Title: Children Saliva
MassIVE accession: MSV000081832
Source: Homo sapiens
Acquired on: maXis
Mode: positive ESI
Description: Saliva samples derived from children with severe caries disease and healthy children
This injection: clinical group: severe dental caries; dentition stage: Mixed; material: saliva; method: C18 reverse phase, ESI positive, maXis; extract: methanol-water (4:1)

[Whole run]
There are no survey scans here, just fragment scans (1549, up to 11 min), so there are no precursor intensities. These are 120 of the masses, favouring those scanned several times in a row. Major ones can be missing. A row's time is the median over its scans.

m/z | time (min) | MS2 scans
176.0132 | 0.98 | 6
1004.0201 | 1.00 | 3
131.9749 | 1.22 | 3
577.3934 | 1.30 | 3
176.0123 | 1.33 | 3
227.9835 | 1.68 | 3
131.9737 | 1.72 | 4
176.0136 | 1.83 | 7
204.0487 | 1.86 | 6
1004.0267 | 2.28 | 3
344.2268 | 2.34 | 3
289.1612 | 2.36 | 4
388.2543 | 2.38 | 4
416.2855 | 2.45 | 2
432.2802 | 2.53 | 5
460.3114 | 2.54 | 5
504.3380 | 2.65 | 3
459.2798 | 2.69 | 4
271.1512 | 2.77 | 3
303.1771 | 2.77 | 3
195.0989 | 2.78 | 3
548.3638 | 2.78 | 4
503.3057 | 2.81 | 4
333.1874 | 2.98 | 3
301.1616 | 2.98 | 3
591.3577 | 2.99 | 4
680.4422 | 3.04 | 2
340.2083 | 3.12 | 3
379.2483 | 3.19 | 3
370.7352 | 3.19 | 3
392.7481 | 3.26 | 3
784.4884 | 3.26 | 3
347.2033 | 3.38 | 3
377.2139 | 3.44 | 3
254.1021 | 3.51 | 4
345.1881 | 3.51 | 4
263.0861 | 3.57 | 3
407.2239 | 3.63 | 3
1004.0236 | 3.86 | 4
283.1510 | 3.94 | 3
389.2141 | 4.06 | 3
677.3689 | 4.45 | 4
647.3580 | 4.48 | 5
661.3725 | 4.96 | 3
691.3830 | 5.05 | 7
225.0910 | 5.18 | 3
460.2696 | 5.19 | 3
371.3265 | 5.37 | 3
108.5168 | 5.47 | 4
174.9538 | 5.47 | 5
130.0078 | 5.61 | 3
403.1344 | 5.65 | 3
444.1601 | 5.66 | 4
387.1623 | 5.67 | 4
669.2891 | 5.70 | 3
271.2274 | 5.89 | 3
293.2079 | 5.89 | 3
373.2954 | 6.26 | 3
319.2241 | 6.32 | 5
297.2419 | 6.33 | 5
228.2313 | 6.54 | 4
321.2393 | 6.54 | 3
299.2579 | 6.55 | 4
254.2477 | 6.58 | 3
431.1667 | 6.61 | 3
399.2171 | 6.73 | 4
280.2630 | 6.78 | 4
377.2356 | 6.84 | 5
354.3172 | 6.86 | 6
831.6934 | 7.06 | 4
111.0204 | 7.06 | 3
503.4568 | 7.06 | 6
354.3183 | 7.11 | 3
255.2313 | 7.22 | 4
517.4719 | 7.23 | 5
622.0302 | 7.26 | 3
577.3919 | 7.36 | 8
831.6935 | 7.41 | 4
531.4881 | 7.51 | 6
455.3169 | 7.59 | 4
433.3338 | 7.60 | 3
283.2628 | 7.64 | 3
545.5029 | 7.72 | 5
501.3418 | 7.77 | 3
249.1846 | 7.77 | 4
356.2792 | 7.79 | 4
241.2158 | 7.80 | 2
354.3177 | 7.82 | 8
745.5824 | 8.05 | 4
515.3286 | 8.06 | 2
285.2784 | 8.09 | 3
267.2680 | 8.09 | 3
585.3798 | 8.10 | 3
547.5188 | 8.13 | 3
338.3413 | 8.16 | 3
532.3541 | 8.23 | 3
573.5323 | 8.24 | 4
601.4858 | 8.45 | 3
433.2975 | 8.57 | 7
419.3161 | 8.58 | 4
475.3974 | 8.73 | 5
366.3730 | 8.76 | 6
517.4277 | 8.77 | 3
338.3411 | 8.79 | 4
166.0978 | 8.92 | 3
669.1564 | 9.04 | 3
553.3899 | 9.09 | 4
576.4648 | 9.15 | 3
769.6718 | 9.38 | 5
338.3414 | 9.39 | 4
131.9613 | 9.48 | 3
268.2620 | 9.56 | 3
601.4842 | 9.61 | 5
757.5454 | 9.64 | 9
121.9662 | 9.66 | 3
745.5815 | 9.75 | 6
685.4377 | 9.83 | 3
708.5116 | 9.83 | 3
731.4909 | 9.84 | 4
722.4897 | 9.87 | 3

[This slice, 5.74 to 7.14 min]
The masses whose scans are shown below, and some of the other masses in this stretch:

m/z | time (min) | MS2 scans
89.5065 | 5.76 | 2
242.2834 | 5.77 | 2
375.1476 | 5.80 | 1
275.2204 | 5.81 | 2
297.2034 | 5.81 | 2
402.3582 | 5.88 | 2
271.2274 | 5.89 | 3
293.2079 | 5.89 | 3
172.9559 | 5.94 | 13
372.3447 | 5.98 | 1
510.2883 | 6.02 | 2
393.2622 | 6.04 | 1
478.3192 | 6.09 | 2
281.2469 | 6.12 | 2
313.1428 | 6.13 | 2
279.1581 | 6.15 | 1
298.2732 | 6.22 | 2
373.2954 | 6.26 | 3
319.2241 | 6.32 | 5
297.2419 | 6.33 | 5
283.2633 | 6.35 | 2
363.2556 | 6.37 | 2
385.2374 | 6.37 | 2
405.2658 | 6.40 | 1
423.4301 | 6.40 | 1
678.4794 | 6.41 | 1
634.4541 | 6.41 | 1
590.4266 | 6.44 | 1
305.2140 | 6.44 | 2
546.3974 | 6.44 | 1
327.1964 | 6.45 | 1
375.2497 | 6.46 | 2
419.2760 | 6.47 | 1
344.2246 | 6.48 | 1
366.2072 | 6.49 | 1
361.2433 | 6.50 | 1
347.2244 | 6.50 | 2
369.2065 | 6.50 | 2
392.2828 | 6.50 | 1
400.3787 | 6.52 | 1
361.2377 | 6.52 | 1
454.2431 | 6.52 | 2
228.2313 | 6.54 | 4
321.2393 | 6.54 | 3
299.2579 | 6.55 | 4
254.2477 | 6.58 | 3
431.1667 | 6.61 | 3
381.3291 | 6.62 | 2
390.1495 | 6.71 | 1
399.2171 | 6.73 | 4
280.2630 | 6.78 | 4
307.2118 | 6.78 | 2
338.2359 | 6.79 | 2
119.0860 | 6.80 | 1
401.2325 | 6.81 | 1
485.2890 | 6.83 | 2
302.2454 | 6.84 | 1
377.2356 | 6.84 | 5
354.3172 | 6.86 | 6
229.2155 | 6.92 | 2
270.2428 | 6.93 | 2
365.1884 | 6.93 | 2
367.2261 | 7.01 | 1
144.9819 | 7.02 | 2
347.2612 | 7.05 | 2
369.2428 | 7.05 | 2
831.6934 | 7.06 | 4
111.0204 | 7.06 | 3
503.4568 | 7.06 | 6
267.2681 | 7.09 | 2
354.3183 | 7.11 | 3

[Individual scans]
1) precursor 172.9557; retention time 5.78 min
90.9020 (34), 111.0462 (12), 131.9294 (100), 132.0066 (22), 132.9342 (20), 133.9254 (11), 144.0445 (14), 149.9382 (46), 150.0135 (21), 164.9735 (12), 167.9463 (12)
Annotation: Likely inorganic or metal-containing ion. (p = 0.80)

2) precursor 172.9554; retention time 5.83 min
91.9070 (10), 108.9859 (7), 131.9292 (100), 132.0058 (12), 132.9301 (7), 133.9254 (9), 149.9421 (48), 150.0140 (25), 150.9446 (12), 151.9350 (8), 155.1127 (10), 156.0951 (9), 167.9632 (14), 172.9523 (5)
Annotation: Likely inorganic or metal-containing ion. (p = 0.80)

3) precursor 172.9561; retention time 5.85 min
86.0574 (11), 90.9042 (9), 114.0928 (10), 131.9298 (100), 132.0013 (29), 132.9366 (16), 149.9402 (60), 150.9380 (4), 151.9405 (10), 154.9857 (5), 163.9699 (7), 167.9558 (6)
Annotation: Likely inorganic or metal-containing ion. (p = 0.80)

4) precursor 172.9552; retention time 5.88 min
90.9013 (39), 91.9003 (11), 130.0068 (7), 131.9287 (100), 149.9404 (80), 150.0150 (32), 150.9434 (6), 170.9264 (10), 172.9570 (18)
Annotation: Likely inorganic or metal-containing ion. (p = 0.80)

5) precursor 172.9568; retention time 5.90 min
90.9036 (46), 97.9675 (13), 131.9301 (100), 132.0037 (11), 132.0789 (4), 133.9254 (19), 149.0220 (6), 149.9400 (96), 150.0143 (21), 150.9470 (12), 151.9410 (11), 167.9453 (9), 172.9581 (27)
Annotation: Likely inorganic or metal-containing ion. (p = 0.80)

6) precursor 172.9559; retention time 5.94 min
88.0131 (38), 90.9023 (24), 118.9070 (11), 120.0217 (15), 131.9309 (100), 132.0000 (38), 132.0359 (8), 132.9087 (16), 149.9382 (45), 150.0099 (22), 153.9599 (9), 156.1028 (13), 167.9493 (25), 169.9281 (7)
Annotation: Likely inorganic or metal-containing ion. (p = 0.80)

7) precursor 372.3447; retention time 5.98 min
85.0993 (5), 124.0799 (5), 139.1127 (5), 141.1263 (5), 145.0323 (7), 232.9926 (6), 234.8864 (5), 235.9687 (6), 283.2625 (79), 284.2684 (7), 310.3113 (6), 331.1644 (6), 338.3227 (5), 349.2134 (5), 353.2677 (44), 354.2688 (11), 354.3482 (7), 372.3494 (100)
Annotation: Tentative composition C22H46NO3+. This scan alone may not settle the call. (p = 0.72).
Peak assignments: 139.1127 = C9H15O+; 141.1263 = C9H17O+; 283.2625 = C18H35O2+ (C4H11NO lost); 310.3113 = C20H40NO+ (C2H6O2 lost); 372.3494 = C22H46NO3+ precursor

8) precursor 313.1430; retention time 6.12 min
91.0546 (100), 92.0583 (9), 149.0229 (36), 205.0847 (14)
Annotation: [M+H]+ of C19H20O4: Benzyl butyl phthalate, CCCCOC(=O)c1ccccc1C(=O)OCc1ccccc1, or an isomer much like it. (p = 0.93).
Peak assignments: 91.0546 = C7H7+; 149.0229 = C8H5O3+; 205.0847 = C12H13O3+

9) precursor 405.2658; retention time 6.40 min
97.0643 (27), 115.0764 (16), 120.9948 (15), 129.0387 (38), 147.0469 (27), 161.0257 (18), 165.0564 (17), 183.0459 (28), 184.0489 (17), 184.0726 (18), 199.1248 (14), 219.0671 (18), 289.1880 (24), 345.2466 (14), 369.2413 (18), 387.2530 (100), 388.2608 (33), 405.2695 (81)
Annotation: Precursor loses H2O to 387.2530. By mass alone: 115.0764 C6H11O2+.

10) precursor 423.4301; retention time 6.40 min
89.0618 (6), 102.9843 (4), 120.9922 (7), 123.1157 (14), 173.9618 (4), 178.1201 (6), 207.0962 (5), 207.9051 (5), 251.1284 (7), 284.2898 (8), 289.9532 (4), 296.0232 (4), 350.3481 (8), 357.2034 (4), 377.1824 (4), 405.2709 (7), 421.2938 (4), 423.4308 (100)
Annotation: Tentative composition C27H55N2O+. This scan alone may not settle the call.

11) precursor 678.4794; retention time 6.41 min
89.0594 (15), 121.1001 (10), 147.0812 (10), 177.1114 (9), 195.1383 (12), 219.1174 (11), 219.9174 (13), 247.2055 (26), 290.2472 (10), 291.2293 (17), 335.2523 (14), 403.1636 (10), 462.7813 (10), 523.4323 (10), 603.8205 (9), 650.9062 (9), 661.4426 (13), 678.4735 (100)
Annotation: Tentative composition C35H68NO11+.

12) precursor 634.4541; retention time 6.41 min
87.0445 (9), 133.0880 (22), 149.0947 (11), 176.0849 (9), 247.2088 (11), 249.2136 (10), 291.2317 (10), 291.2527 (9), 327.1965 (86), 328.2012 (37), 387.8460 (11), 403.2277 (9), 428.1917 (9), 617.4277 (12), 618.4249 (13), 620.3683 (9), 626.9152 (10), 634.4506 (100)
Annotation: Tentative composition C33H64NO10+. (p = 0.55).
Peak assignments: 87.0445 = C4H7O2+; 291.2317 = C19H31O2+; 291.2527 = C16H35O4+; 327.1965 = C21H27O3+; 617.4277 = C33H61O10+ (NH3 lost); 618.4249 = C32H60NO10+ (CH4 lost); 634.4506 = C33H64NO10+ precursor

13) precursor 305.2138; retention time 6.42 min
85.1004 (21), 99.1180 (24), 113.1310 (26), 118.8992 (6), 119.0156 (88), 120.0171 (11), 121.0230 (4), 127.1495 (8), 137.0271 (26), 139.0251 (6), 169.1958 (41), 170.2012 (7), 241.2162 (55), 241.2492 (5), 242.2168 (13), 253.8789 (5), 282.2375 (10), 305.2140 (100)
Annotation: Ion C16H33O3S+, likely [M+H]+ of C16H32O3S; structure open. This scan alone may not settle the call. (p = 0.87).
Peak assignments: 85.1004 = C6H13+; 119.0156 = C4H7O2S+; 137.0271 = C4H9O3S+; 169.1958 = C12H25+; 241.2162 = C15H29O2+ (CH4OS lost); 305.2140 = C16H33O3S+ precursor

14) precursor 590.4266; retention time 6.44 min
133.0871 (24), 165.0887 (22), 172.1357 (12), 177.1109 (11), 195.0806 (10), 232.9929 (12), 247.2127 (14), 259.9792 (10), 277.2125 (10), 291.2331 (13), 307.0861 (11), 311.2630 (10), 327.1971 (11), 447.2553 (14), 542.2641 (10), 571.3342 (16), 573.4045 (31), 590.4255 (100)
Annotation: Tentative composition C31H60NO9+. This scan alone may not settle the call.

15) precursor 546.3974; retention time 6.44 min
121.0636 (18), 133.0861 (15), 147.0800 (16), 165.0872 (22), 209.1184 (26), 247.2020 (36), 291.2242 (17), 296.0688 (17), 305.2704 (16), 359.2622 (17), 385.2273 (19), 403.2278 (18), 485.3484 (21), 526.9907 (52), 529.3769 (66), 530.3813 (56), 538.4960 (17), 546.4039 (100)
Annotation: Tentative composition C29H56NO8+. This scan alone may not settle the call.

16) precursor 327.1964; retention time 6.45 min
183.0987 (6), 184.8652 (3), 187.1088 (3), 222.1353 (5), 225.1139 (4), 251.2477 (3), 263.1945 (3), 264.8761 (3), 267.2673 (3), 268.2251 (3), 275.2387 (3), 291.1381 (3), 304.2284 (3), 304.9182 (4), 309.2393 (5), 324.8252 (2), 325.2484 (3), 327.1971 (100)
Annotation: Elutes with scan 13, and the two masses fit one molecule, C16H32O3S, as [M+H]+ there and [M+Na]+ here. From this scan alone: Tentative composition C21H27O3+. This scan alone may not settle the call.

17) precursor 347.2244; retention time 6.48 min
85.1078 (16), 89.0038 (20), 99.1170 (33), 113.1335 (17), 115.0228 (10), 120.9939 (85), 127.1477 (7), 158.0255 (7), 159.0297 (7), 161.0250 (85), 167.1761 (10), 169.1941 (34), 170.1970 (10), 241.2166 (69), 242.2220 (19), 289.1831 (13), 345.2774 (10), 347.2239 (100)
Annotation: Tentative composition C18H35O4S+. This scan alone may not settle the call.

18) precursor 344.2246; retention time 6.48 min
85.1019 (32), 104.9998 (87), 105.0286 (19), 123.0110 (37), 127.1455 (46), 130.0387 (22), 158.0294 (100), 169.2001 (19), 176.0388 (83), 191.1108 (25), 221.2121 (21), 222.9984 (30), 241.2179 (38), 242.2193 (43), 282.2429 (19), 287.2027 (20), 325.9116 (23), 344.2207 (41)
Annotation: Tentative composition C18H34NO3S+. This scan alone may not settle the call. Much of the strong signal is not assigned to this ion.

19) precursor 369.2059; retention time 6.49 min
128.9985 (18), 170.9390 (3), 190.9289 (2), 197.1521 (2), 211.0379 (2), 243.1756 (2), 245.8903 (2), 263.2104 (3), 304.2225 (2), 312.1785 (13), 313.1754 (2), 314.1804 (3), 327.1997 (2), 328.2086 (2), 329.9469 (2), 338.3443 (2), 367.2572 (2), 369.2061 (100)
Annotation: Tentative composition C18H34NaO4S+. This ion alone may not settle the call.

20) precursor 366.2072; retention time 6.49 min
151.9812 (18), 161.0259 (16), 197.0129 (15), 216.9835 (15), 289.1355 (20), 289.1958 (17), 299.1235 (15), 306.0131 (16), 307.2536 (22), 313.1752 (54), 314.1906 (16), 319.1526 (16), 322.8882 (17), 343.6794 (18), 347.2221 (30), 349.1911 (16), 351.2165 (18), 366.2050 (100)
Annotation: Tentative composition C18H33NNaO3S+. This ion alone may not settle the call. Much of the strong signal is not assigned to this ion.

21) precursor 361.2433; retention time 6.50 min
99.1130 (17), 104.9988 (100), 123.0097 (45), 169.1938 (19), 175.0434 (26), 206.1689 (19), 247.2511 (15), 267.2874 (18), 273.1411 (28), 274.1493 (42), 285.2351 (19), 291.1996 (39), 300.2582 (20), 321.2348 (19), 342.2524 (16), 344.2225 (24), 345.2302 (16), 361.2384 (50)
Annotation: By mass alone: 169.1938 C12H25+.

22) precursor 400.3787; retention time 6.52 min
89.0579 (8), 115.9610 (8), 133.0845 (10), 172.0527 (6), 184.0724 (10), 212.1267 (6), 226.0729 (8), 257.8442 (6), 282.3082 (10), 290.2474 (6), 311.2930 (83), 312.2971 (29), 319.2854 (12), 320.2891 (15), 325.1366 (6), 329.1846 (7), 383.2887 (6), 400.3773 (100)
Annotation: Tentative composition C24H50NO3+.

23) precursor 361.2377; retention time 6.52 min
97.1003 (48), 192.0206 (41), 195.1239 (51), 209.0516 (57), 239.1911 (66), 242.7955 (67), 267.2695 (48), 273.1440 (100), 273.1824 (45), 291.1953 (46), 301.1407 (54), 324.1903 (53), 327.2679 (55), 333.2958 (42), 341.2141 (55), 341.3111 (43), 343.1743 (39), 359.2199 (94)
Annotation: Tentative composition C22H33O4+.

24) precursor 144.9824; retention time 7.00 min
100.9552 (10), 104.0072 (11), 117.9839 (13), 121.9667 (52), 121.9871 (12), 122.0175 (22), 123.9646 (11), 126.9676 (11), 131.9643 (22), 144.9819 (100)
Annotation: Likely inorganic or metal-containing ion. This scan alone may not settle the call. (p = 0.64)

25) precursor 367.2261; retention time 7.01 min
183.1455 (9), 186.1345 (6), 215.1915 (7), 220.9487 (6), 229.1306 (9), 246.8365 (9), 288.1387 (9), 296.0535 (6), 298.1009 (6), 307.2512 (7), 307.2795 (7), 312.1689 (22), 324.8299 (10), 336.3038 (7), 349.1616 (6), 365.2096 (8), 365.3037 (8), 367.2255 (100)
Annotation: Tentative composition C24H31O3+. This scan alone may not settle the call.

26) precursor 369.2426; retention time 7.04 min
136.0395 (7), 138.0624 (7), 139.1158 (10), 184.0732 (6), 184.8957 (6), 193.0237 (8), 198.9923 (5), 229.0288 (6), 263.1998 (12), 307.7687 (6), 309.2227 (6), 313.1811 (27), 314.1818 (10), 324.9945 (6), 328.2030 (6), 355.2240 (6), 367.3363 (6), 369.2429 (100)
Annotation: Tentative composition C24H33O3+.

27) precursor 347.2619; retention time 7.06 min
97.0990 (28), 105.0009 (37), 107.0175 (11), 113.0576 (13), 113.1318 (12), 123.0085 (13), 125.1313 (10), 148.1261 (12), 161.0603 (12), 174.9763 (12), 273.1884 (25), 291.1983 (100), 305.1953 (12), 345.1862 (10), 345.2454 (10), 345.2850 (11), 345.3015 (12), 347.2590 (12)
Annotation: Tentative composition C19H39O3S+. (p = 0.60).
Peak assignments: 105.0009 = C3H5O2S+; 113.1318 = C8H17+; 125.1313 = C9H17+; 273.1884 = C15H29O2S+ (C4H10O lost); 291.1983 = C15H31O3S+ (C4H8 lost); 347.2590 = C19H39O3S+ precursor

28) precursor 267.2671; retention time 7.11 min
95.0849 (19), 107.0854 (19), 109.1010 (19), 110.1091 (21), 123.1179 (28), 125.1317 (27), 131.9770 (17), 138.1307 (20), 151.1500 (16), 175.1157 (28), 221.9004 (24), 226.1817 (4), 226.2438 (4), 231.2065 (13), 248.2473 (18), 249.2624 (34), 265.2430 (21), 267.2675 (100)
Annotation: Ion formula C18H35O+; adduct and structure open. This scan alone may not settle the call.

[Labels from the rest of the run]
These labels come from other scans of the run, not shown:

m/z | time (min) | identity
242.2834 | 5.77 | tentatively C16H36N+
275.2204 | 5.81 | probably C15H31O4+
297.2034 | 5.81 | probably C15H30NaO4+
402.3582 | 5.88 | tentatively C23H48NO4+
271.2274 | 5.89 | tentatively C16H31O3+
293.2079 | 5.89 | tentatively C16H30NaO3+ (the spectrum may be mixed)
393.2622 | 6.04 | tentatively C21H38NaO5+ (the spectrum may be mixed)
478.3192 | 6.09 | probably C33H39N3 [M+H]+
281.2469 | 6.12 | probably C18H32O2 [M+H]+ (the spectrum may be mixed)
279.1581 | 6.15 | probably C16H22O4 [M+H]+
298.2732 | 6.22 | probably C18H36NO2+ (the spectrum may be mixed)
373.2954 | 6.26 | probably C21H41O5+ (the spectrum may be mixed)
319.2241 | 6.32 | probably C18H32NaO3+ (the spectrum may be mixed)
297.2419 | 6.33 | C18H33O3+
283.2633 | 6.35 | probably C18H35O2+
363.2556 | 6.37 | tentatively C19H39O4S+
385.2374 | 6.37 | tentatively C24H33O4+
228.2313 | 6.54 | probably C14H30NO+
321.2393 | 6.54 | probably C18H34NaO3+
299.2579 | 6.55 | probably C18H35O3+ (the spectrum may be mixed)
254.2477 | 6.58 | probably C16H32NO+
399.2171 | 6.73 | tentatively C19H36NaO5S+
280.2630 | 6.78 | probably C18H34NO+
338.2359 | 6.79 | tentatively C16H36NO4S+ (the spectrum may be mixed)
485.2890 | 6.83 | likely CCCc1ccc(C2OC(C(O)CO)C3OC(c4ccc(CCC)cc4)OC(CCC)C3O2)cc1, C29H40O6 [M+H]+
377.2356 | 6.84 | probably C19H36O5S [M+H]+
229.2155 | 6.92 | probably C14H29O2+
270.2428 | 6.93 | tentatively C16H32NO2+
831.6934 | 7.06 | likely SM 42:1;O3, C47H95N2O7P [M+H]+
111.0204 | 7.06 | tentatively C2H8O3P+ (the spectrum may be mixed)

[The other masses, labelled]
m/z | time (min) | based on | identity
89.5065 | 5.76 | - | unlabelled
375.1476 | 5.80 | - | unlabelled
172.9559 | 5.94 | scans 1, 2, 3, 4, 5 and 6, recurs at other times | probably an inorganic or metal-containing ion (perhaps background, or a peak's tail)
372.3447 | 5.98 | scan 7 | tentatively C22H46NO3+
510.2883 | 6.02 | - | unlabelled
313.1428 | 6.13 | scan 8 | Benzyl butyl phthalate or an isomer, C19H20O4 [M+H]+, usually a lab contaminant
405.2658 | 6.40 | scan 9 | unlabelled
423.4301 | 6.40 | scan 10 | tentatively C27H55N2O+
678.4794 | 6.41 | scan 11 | tentatively C35H68NO11+
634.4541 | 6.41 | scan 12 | tentatively C33H64NO10+
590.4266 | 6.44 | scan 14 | tentatively C31H60NO9+
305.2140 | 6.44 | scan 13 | probably C16H32O3S [M+H]+
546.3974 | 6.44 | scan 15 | tentatively C29H56NO8+
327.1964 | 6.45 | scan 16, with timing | tentatively C21H27O3+, though it may just be [M+Na]+ of the molecule that gives 305.2140 (C16H32O3S)
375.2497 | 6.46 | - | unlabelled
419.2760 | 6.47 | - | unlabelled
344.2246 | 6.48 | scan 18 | tentatively C18H34NO3S+ (the spectrum may be mixed)
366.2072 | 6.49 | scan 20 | tentatively C18H33NNaO3S+ (the spectrum may be mixed)
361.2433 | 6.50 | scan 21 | unlabelled
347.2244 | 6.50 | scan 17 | tentatively C18H35O4S+
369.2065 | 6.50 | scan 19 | tentatively C18H34NaO4S+
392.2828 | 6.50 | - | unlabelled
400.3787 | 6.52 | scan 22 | tentatively C24H50NO3+
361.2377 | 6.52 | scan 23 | tentatively C22H33O4+
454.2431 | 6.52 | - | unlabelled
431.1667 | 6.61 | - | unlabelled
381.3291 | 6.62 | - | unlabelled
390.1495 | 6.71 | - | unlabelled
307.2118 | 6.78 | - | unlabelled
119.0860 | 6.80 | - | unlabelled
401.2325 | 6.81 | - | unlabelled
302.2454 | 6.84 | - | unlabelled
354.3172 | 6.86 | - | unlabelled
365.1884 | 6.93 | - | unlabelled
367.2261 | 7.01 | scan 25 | tentatively C24H31O3+
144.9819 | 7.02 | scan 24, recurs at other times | probably an inorganic or metal-containing ion (perhaps background, or a peak's tail)
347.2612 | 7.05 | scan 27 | tentatively C19H39O3S+
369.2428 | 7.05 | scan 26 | tentatively C24H33O3+
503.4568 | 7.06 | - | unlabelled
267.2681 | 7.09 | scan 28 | probably C18H35O+
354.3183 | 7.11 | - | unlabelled